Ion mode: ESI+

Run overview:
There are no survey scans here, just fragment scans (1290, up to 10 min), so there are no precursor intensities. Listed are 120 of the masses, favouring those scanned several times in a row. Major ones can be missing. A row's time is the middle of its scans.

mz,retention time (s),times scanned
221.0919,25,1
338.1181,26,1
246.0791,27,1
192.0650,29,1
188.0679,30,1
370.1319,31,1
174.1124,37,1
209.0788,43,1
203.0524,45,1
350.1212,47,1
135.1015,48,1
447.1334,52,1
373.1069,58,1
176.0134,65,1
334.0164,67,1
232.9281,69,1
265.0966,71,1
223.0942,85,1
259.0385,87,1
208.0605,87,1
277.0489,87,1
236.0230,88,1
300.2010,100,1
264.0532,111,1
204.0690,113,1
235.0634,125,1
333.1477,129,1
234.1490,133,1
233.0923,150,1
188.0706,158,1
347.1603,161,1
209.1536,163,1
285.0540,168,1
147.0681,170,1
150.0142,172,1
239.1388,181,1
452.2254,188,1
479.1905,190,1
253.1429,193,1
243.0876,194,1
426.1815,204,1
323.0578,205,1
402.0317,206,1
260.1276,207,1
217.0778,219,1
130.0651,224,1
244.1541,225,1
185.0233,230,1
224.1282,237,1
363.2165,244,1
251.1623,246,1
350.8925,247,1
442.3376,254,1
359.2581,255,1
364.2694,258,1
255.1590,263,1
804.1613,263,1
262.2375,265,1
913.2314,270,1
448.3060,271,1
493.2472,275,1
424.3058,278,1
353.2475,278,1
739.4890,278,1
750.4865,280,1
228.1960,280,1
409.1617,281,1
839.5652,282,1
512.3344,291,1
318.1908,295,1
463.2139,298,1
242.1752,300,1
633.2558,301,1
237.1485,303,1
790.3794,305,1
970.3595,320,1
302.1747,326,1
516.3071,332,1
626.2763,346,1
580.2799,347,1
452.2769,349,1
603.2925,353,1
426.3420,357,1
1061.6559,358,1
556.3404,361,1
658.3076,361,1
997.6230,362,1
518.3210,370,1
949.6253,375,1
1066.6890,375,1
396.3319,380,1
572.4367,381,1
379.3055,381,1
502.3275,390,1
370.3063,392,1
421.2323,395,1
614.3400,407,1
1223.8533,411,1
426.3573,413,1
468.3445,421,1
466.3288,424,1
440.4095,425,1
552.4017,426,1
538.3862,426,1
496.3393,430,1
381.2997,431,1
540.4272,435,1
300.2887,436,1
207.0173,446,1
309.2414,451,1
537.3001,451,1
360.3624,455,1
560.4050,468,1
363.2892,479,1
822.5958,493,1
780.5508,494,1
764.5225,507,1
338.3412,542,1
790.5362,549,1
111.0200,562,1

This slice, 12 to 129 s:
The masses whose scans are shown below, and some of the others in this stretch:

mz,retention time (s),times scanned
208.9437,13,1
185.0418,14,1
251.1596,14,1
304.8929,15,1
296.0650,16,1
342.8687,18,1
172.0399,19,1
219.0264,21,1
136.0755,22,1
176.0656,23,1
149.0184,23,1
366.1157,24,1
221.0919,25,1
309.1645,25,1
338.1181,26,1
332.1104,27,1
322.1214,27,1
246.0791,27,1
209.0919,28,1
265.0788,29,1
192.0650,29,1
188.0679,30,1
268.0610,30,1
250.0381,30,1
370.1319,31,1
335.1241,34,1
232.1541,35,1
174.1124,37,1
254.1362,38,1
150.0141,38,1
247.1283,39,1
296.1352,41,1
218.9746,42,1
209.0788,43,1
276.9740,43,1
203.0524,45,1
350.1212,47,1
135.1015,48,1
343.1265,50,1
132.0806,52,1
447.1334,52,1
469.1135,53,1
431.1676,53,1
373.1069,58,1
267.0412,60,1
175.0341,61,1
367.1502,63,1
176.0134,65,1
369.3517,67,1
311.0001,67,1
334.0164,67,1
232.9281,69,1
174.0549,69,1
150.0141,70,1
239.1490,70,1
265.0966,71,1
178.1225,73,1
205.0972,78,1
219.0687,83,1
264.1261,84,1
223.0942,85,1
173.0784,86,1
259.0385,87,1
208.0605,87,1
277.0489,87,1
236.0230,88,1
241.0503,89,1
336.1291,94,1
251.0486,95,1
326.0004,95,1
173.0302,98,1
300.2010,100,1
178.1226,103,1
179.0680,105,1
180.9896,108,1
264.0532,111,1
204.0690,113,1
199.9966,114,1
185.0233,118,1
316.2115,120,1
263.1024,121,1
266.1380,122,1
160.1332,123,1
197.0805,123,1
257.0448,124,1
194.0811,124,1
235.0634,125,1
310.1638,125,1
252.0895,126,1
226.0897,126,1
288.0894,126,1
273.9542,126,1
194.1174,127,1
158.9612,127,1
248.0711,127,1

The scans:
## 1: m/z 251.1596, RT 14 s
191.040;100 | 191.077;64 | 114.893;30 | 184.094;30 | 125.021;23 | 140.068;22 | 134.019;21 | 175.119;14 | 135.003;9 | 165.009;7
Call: Ion formula C10H23N2O5+; adduct and structure open. This scan alone may not settle the call. Much of the strong signal is not assigned to this ion.

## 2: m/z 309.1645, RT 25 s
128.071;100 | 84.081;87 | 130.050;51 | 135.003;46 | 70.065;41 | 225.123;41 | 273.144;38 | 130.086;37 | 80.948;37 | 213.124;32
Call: Ion C12H25N2O7+, likely [M+H]+ of C12H24N2O7; structure open.
Peak formulas, by exact mass:
- 70.065: C4H8N+
- 84.081: C5H10N+
- 128.071: C6H10NO2+ (C6H15NO5 lost)
- 130.050: C5H8NO3+ (C7H17NO4 lost)
- 130.086: C6H12NO2+ (C6H13NO5 lost)
- 135.003: C2H3N2O5+ (C10H22O2 lost)
- 213.124: C10H17N2O3+
- 225.123: C11H17N2O3+
- 273.144: C12H21N2O5+ (2 H2O lost)
Structure candidates for C12H24N2O7 [M+H]+, most likely first:
- fructosyl-lysine, NC(CCCCNCC(=O)C(O)C(O)C(O)CO)C(=O)O: 30%
- NCCCCC(NCC1(O)OC(CO)C(O)C1O)C(=O)O: 5%
- NCCCCC(NCC(=O)C(O)C(O)C(O)CO)C(=O)O: 5%
- none of these: 60%

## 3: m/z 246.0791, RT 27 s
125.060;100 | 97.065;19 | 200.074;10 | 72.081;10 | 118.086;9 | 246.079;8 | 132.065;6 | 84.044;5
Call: Ion C10H16NO4S+, likely [M+H]+ of C10H15NO4S; structure open. Likely class: Carboxylic acids and derivatives.
Peak formulas, by exact mass:
- 72.081: C4H10N+ (C6H6O4S lost)
- 84.044: C4H6NO+ (C6H10O3S lost)
- 97.065: C6H9O+ (C4H7NO3S lost)
- 118.086: C5H12NO2+ (C5H4O2S lost)
- 125.060: C7H9O2+ (C3H7NO2S lost)
- 132.065: C5H10NO3+ (C5H6OS lost)
- 200.074: C9H14NO2S+ (CH2O2 lost)
- 246.079: C10H16NO4S+ (precursor)

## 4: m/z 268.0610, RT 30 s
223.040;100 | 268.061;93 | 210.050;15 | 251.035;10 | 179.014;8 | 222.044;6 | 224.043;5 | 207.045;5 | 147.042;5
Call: Comes out with scan 3, and the two masses fit one molecule, C10H15NO4S, as [M+H]+ there and [M+Na]+ here. That would make the ion C10H15NNaO4S+.
Peak formulas, by exact mass:
- 147.042: C7H8NaO2+ (C3H7NO2S lost)
- 179.014: C7H8NaO2S+ (C3H7NO2 lost)
- 207.045: C9H12NaO2S+ (CH3NO2 lost)
- 223.040: C9H12NaO3S+ (CH3NO lost)
- 251.035: C10H12NaO4S+ (NH3 lost)
- 268.061: C10H15NNaO4S+ (precursor)

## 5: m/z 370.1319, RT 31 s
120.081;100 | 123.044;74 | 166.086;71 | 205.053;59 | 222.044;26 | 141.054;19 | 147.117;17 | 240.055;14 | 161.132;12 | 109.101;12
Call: Best ion formula, uncertain: C17H24NO6S+.
Peak formulas, by exact mass:
- 109.101: C8H13+
- 120.081: C8H10N+
- 123.044: C7H7O2+
- 141.054: C7H9O3+
- 147.117: C11H15+
- 161.132: C12H17+
- 166.086: C9H12NO2+
- 205.053: C8H13O4S+ (C9H11NO2 lost)
- 222.044: C7H12NO5S+ (C10H12O lost)
- 240.055: C7H14NO6S+ (C10H10 lost)

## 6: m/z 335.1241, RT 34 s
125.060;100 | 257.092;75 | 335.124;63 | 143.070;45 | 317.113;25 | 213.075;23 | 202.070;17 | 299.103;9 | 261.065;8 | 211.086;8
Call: Ion C16H19N2O6+, likely [M+H]+ of C16H18N2O6; structure open. This scan alone may not settle the call.
Peak formulas, by exact mass:
- 125.060: C7H9O2+
- 143.070: C7H11O3+ (C9H8N2O3 lost)
- 211.086: C13H11N2O+ (C3H8O5 lost)
- 213.075: C10H13O5+ (C6H6N2O lost)
- 257.092: C14H13N2O3+ (C2H6O3 lost)
- 299.103: C16H15N2O4+ (2 H2O lost)
- 317.113: C16H17N2O5+ (H2O lost)
- 335.124: C16H19N2O6+ (precursor)

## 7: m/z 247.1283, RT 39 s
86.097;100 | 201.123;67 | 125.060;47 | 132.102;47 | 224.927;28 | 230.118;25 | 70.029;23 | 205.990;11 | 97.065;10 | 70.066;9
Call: Ion C10H19N2O5+, likely [M+H]+ of C10H18N2O5; structure open. Likely class: Carboxylic acids and derivatives.
Peak formulas, by exact mass:
- 70.029: C3H4NO+ (C7H15NO4 lost)
- 70.066: C4H8N+ (C6H11NO5 lost)
- 86.097: C5H12N+ (C5H7NO5 lost)
- 97.065: C6H9O+ (C4H10N2O4 lost)
- 125.060: C7H9O2+ (C3H10N2O3 lost)
- 132.102: C6H14NO2+ (C4H5NO3 lost)
- 201.123: C9H17N2O3+ (CH2O2 lost)
Structure candidates for C10H18N2O5 [M+H]+, most likely first:
- Asp-Ile, CCC(C)C(NC(=O)C(N)CC(=O)O)C(=O)O: 13%
- beta-Aspartylleucine, CC(C)CC(NC(=O)CC(N)C(=O)O)C(=O)O: 8%
- Leu-Asp, CC(C)CC(N)C(=O)NC(CC(=O)O)C(=O)O: 5%
- none of these: 74%

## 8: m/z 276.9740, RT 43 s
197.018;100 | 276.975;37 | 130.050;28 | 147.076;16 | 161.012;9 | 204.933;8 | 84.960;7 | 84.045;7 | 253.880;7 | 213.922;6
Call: Precursor loses SO3 to 197.018.

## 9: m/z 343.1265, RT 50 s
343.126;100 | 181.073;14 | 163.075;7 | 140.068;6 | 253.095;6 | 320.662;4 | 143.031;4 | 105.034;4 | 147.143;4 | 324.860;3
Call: Best ion formula, uncertain: C16H20N2NaO5+. This scan alone may not settle the call.
Peak formulas, by exact mass:
- 105.034: C7H5O+
- 140.068: C5H11NNaO2+
- 143.031: C4H8NaO4+
- 163.075: C10H11O2+ (C6H9N2NaO3 lost)
- 181.073: C10H10N2Na+ (C6H10O5 lost)
- 253.095: C13H14N2NaO2+ (C3H6O3 lost)
- 343.126: C16H20N2NaO5+ (precursor)

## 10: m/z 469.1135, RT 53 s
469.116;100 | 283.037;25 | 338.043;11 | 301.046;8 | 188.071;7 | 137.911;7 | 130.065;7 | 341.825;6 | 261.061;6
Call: Candidate ion formulas, none certain: C25H17N4O6+, score 0.08. Fragments with one fitting formula: 130.065 C9H8N+.

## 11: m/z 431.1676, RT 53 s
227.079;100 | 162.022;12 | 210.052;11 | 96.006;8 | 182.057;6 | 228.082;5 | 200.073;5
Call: Ion formula C22H24N4NaO4+; adduct and structure open.
Peak formulas, by exact mass:
- 96.006: C2H3NNaO2+
- 182.057: C10H9NNaO+
- 210.052: C11H9NNaO2+
- 227.079: C11H12N2NaO2+

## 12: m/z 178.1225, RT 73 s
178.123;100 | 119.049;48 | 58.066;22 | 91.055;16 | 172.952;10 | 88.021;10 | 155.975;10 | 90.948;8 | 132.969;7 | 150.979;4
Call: Ion formula C11H16NO+; adduct and structure open.
Peak formulas, by exact mass:
- 58.066: C3H8N+ (C8H8O lost)
- 91.055: C7H7+ (C4H9NO lost)
- 119.049: C8H7O+ (C3H9N lost)
- 178.123: C11H16NO+ (precursor)

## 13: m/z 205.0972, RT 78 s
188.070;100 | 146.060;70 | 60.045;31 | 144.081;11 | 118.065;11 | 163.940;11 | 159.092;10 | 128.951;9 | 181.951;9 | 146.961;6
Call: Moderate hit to Tryptophan, c1ccc2[nH]cc(CC(N)C(=O)O)c2c1; C11H12N2O2 as [M+H]+. The formula is firmer than the structure. The spectrum does not separate it from O=C(O)CNCc1c[nH]c2ccccc12.
Peak formulas, by exact mass:
- 118.065: C8H8N+ (C3H5NO2 lost)
- 144.081: C10H10N+ (CH3NO2 lost)
- 146.060: C9H8NO+ (C2H5NO lost)
- 159.092: C10H11N2+ (CH2O2 lost)
- 188.070: C11H10NO2+ (NH3 lost)

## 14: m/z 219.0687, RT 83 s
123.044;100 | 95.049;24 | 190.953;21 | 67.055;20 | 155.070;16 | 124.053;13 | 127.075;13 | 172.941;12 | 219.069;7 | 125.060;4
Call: Candidate ion formulas, none certain: C9H15O4S+, score 0.73. If right, neutral C9H14O4S, [M+H]+. Under C9H15O4S+: assigned ions: 155.070 C8H11O3+, 127.075 C7H11O2+, 125.060 C7H9O2+, 123.044 C7H7O2+, 95.049 C6H7O+, 67.055 C5H7+.

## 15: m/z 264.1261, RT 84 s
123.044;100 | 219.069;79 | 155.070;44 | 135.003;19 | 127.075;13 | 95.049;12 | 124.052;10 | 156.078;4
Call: Candidate ion formulas, none certain: C11H22NO4S+, score 0.71. Under C11H22NO4S+: assigned product ions: 219.069 C9H15O4S+, 155.070 C8H11O3+, 127.075 C7H11O2+, 123.044 C7H7O2+, 95.049 C6H7O+. Precursor loses C2H7N to 219.069.

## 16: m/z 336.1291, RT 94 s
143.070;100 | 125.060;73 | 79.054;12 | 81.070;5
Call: Best ion formula, uncertain: C13H22NO9+.
Peak formulas, by exact mass:
- 79.054: C6H7+
- 81.070: C6H9+
- 125.060: C7H9O2+
- 143.070: C7H11O3+ (C6H11NO6 lost)

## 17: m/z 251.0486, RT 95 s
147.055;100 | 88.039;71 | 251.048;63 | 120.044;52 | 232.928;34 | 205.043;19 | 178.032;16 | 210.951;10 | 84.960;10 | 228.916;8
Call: Ion C11H11N2O3S+, likely [M+H]+ of C11H10N2O3S; structure open.
Peak formulas, by exact mass:
- 88.039: C3H6NO2+ (C8H5NOS lost)
- 120.044: C7H6NO+ (C4H5NO2S lost)
- 147.055: C8H7N2O+ (C3H4O2S lost)
- 178.032: C9H8NOS+ (C2H3NO2 lost)
- 205.043: C10H9N2OS+ (CH2O2 lost)
- 251.048: C11H11N2O3S+ (precursor)
Structure candidates for C11H10N2O3S [M+H]+, most likely first:
- O=C(O)C1CSC2(N1)C(=O)Nc1ccccc12: 11%
- O=C(O)C1CSC2Nc3ccccc3C(=O)N21 (in silico): 7%
- O=C(O)C1CSC(c2nc3ccccc3o2)N1 (in silico): 6%
- none of these: 76%

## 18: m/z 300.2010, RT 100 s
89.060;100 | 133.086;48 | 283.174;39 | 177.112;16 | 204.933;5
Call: [M+NH4]+ of C12H26O7: Hexaethylene glycol, OCCOCCOCCOCCOCCOCCO. Likely class: Organooxygen compounds.
Peak formulas, by exact mass:
- 89.060: C4H9O2+
- 133.086: C6H13O3+
- 283.174: C12H27O7+ (NH3 lost)
Structure candidates for C12H26O7 [M+NH4]+, most likely first:
- Hexaethylene glycol, OCCOCCOCCOCCOCCOCCO: 93%
- none of these: 7%

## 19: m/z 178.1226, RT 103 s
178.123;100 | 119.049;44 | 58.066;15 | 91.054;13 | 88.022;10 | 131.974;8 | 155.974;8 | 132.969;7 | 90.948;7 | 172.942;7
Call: Ion formula C11H16NO+; adduct and structure open.
Peak formulas, by exact mass:
- 58.066: C3H8N+ (C8H8O lost)
- 91.054: C7H7+ (C4H9NO lost)
- 119.049: C8H7O+ (C3H9N lost)
- 178.123: C11H16NO+ (precursor)
Structure candidates for C11H16NO [M]+, most likely first:
- trimethyl(phenacyl)azanium, C[N+](C)(C)CC(=O)c1ccccc1: 26%
- (2-formylphenyl)methyl-trimethylazanium, C[N+](C)(C)Cc1ccccc1C=O: 26%
- (3-formylphenyl)methyl-trimethylazanium, C[N+](C)(C)Cc1cccc(C=O)c1: 10%
- (4-formylphenyl)methyl-trimethylazanium, C[N+](C)(C)Cc1ccc(C=O)cc1: 6%
- none of these: 32%

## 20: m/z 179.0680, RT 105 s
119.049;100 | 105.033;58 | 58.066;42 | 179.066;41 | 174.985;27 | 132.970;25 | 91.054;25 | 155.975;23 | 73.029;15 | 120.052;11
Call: Best ion formula, uncertain: C8H12NaO3+. Another ion of the same compound would help confirm this.
Peak formulas, by exact mass:
- 73.029: C3H5O2+ (C5H7NaO lost)
- 91.054: C7H7+
- 105.033: C7H5O+
- 119.049: C8H7O+

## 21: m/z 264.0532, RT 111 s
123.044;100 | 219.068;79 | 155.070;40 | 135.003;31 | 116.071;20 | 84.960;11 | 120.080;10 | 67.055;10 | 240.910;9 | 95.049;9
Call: Fragments with one fitting formula: 155.070 C8H11O3+, 123.044 C7H7O2+, 120.080 C8H10N+, 116.071 C5H10NO2+, 95.049 C6H7O+, 67.055 C5H7+.

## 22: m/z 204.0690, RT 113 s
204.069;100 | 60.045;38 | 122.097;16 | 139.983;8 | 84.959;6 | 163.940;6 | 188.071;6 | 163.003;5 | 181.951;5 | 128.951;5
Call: Candidate ion formulas, none certain: C8H14NO3S+, score 0.14. Fragments with one fitting formula: 122.097 C8H12N+, 60.045 C2H6NO+.

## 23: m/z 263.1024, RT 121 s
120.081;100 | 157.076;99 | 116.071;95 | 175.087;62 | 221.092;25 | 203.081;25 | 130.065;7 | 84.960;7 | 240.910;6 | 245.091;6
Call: Ion C13H15N2O4+, likely [M+H]+ of C13H14N2O4; structure open.
Peak formulas, by exact mass:
- 116.071: C5H10NO2+ (C8H5NO2 lost)
- 120.081: C8H10N+ (C5H5NO4 lost)
- 130.065: C9H8N+ (C4H7NO4 lost)
- 157.076: C10H9N2+ (C3H6O4 lost)
- 175.087: C10H11N2O+ (C3H4O3 lost)
- 203.081: C11H11N2O2+ (C2H4O2 lost)
- 221.092: C11H13N2O3+ (C2H2O lost)
Structure candidates for C13H14N2O4 [M+H]+, most likely first:
- CC(=O)N1C(C(=O)O)CC2(O)c3ccccc3NC12: 16%
- none of these: 84%

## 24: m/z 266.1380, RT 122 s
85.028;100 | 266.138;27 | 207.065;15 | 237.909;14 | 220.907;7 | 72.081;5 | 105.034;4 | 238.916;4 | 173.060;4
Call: Ion formula C14H20NO4+; adduct and structure open.
Peak formulas, by exact mass:
- 72.081: C4H10N+ (C10H10O4 lost)
- 85.028: C4H5O2+ (C10H15NO2 lost)
- 105.034: C7H5O+ (C7H15NO3 lost)
- 173.060: C11H9O2+
- 207.065: C11H11O4+ (C3H9N lost)
- 266.138: C14H20NO4+ (precursor)

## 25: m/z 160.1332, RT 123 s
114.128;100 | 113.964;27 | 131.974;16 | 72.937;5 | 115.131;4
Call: Ion formula C8H18NO2+; adduct and structure open. Likely class: Carboxylic acids and derivatives.
Peak formulas, by exact mass:
- 114.128: C7H16N+ (CH2O2 lost)

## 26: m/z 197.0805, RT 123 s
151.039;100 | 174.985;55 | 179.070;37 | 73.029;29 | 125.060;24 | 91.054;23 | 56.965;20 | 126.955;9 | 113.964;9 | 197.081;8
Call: Ion C10H13O4+, likely [M+H]+ of C10H12O4; structure open. Likely class: Organooxygen compounds.
Peak formulas, by exact mass:
- 73.029: C3H5O2+ (C7H8O2 lost)
- 91.054: C7H7+ (C3H6O4 lost)
- 125.060: C7H9O2+ (C3H4O2 lost)
- 151.039: C8H7O3+ (C2H6O lost)
- 179.070: C10H11O3+ (H2O lost)
- 197.081: C10H13O4+ (precursor)
Structure candidates for C10H12O4 [M+H]+, most likely first:
- beta-Hydroxypropiovanillone, COc1cc(C(=O)CCO)ccc1O: 36%
- 3-hydroxy-1-(3-hydroxy-4-methoxyphenyl)propan-1-one, COc1ccc(C(=O)CCO)cc1O: 5%
- none of these: 59%

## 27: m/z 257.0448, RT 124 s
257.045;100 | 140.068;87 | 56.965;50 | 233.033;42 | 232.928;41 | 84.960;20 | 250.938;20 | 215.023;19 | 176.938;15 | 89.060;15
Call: Reads as inorganic or metal-containing ion.

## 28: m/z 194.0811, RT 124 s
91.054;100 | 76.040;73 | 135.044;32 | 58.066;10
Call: [M+H]+ of C10H11NO3: Phenylacetylglycine, O=C(O)CNC(=O)Cc1ccccc1. Likely class: Carboxylic acids and derivatives.
Peak formulas, by exact mass:
- 58.066: C3H8N+ (C7H4O3 lost)
- 76.040: C2H6NO2+ (C8H6O lost)
- 91.054: C7H7+ benzyl/tropylium
- 135.044: C8H7O2+ (C2H5NO lost)
Structure candidates for C10H11NO3 [M+H]+, most likely first:
- Phenylacetylglycine, O=C(O)CNC(=O)Cc1ccccc1: 93%
- none of these: 7%

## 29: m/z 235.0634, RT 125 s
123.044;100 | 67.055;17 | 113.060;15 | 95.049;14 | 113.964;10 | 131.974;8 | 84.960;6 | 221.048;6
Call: Best ion formula, uncertain: C9H15O5S+.
Peak formulas, by exact mass:
- 67.055: C5H7+ (C4H8O5S lost)
- 95.049: C6H7O+ (C3H8O4S lost)
- 113.060: C6H9O2+ (C3H6O3S lost)
- 123.044: C7H7O2+
- 221.048: C8H13O5S+ (CH2 lost)

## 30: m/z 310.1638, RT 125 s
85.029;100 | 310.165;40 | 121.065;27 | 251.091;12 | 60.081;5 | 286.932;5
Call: Ion formula C16H24NO5+; adduct and structure open.
Peak formulas, by exact mass:
- 60.081: C3H10N+
- 85.029: C4H5O2+
- 121.065: C8H9O+ (C8H15NO4 lost)
- 251.091: C13H15O5+ (C3H9N lost)
- 310.165: C16H24NO5+ (precursor)

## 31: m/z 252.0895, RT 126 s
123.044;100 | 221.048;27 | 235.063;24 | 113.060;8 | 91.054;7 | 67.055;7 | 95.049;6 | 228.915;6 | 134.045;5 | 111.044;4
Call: Formula only (level 4): C9H17NO5S, [M+H]+.
Peak formulas, by exact mass:
- 67.055: C5H7+ (C4H11NO5S lost)
- 91.054: C7H7+
- 95.049: C6H7O+
- 111.044: C6H7O2+
- 113.060: C6H9O2+ (C3H9NO3S lost)
- 123.044: C7H7O2+
- 134.045: C4H8NO4+ (C5H10OS lost)
- 221.048: C8H13O5S+ (CH5N lost)
- 235.063: C9H15O5S+ (NH3 lost)

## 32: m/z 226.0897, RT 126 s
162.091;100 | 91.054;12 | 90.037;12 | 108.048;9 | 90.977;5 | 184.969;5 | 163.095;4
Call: Ion C11H16NO2S+, likely [M+H]+ of C11H15NO2S; structure open. Likely class: Benzene and substituted derivatives.
Peak formulas, by exact mass:
- 90.037: C3H8NS+ (C8H8O2 lost)
- 91.054: C7H7+ (C4H9NO2S lost)
- 108.048: C3H10NOS+ (C8H6O lost)
- 162.091: C10H12NO+ (CH4OS lost)
Structure candidates for C11H15NO2S [M+H]+, most likely first:
- CS(=O)CCNC(=O)Cc1ccccc1 (in silico): 20%
- none of these: 80%

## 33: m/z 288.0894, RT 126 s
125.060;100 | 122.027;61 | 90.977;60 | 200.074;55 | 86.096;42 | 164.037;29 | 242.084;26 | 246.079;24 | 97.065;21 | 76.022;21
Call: Ion C12H18NO5S+, likely [M+H]+ of C12H17NO5S; structure open. Likely class: Carboxylic acids and derivatives.
Peak formulas, by exact mass:
- 76.022: C2H6NS+
- 86.096: C5H12N+
- 97.065: C6H9O+ (C6H9NO4S lost)
- 122.027: C3H8NO2S+ (C9H10O3 lost)
- 125.060: C7H9O2+ (C5H9NO3S lost)
- 164.037: C5H10NO3S+ (C7H8O2 lost)
- 200.074: C9H14NO2S+ (C3H4O3 lost)
- 242.084: C11H16NO3S+ (CH2O2 lost)
- 246.079: C10H16NO4S+ (C2H2O lost)

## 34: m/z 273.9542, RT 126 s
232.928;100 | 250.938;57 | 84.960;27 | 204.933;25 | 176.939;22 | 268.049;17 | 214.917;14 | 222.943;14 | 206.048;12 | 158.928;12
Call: Reads as inorganic or metal-containing ion.

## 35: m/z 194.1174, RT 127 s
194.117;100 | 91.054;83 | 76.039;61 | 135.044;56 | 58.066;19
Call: Ion formula C11H16NO2+; adduct and structure open.
Peak formulas, by exact mass:
- 58.066: C3H8N+ (C8H8O2 lost)
- 76.039: C2H6NO2+ (C9H10 lost)
- 91.054: C7H7+ (C4H9NO2 lost)
- 135.044: C8H7O2+ (C3H9N lost)
- 194.117: C11H16NO2+ (precursor)

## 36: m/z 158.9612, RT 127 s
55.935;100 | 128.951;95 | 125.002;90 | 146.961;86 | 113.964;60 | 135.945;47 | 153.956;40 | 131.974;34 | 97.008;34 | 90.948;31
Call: Reads as inorganic or metal-containing ion.

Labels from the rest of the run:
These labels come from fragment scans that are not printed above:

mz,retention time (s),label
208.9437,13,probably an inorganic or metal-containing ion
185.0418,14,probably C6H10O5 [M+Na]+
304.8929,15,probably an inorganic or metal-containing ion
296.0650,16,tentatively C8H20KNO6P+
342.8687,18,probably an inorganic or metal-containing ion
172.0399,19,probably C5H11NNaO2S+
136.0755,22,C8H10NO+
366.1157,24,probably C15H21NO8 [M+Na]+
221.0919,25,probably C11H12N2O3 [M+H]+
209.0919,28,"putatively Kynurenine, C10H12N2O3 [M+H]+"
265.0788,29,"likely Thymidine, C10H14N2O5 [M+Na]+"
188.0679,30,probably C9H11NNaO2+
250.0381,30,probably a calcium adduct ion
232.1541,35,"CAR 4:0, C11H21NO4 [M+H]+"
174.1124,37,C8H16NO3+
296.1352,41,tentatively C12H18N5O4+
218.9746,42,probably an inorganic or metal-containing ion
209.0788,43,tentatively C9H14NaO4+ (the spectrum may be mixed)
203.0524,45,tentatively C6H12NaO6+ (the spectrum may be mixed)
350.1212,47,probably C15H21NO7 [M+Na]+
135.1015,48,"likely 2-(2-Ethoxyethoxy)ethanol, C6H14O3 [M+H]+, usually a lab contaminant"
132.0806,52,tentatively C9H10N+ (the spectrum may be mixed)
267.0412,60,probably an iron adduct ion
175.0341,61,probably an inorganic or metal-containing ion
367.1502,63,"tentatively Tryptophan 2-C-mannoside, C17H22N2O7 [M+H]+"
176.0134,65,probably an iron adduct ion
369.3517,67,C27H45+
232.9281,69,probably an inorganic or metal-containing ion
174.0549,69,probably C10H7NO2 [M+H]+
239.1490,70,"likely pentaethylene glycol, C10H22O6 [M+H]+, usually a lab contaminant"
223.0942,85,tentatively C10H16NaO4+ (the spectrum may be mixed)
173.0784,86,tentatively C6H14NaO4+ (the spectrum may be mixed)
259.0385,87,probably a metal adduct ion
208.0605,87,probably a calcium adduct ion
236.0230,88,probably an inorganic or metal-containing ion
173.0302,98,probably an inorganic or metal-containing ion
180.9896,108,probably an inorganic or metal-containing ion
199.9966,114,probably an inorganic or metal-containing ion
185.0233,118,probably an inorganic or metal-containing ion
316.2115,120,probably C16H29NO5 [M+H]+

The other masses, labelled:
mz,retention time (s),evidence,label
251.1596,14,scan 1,probably C10H23N2O5+ (the spectrum may be mixed)
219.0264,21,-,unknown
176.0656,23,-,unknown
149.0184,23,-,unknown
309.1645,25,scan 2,probably C12H24N2O7 [M+H]+
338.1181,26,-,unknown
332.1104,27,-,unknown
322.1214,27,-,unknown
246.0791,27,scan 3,probably C10H15NO4S [M+H]+
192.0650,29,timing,probably [M+H-NH3]+ of the molecule that gives 209.0919 (putatively Kynurenine)
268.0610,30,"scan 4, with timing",probably [M+Na]+ of the molecule that gives 246.0791 (C10H15NO4S)
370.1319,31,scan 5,tentatively C17H24NO6S+
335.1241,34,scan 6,probably C16H18N2O6 [M+H]+
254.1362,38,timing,probably [M+Na]+ of the molecule that gives 232.1541 (CAR 4:0)
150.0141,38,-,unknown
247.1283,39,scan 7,probably C10H18N2O5 [M+H]+
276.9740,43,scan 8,unknown
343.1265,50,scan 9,tentatively C16H20N2NaO5+
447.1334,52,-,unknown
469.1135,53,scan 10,unknown
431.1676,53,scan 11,C22H24N4NaO4+
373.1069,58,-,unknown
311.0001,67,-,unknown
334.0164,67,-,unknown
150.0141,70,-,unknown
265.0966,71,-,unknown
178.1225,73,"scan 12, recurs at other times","C11H16NO+ (perhaps background, or a peak's tail)"
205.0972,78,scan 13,"tentatively Tryptophan or an isomer, C11H12N2O2 [M+H]+"
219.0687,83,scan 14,unknown
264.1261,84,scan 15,unknown
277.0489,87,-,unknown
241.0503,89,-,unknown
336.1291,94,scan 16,tentatively C13H22NO9+
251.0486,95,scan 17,probably C11H10N2O3S [M+H]+
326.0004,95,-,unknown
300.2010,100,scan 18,"Hexaethylene glycol, C12H26O7 [M+NH4]+, usually a lab contaminant"
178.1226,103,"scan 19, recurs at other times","C11H16NO+ (perhaps background, or a peak's tail)"
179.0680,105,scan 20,tentatively C8H12NaO3+
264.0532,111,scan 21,unknown
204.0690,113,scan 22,unknown
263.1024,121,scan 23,probably C13H14N2O4 [M+H]+
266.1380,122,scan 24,C14H20NO4+
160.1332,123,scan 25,C8H18NO2+
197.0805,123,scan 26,probably C10H12O4 [M+H]+
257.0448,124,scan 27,probably an inorganic or metal-containing ion
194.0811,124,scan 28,"Phenylacetylglycine, C10H11NO3 [M+H]+"
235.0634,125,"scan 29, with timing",probably [M+H-NH3]+ of the molecule that gives 252.0895 (C9H17NO5S)
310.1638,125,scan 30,C16H24NO5+
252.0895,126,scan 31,probably C9H17NO5S [M+H]+
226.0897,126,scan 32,probably C11H15NO2S [M+H]+
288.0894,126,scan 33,probably C12H17NO5S [M+H]+
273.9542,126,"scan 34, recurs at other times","probably an inorganic or metal-containing ion (perhaps background, or a peak's tail)"
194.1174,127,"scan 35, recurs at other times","C11H16NO2+ (perhaps background, or a peak's tail)"
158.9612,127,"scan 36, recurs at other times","probably an inorganic or metal-containing ion (perhaps background, or a peak's tail)"
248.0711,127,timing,probably [M+Na]+ of the molecule that gives 226.0897 (C11H15NO2S)

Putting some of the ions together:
- At 27 s, 2 masses probably come from one molecule, C10H15NO4S: 246.0791 [M+H]+ and 268.0610 [M+Na]+.
- At 28 s, 2 masses probably come from one molecule, putatively Kynurenine (C10H12N2O3): 209.0919 [M+H]+ and 192.0650 [M+H-NH3]+.
- At 35 s, 2 masses probably come from one molecule, CAR 4:0 (C11H21NO4): 232.1541 [M+H]+ and 254.1362 [M+Na]+.
- At 126 s, 2 masses probably come from one molecule, C9H17NO5S: 252.0895 [M+H]+ and 235.0634 [M+H-NH3]+.
- At 126 s, 2 masses probably come from one molecule, C11H15NO2S: 226.0897 [M+H]+ and 248.0711 [M+Na]+.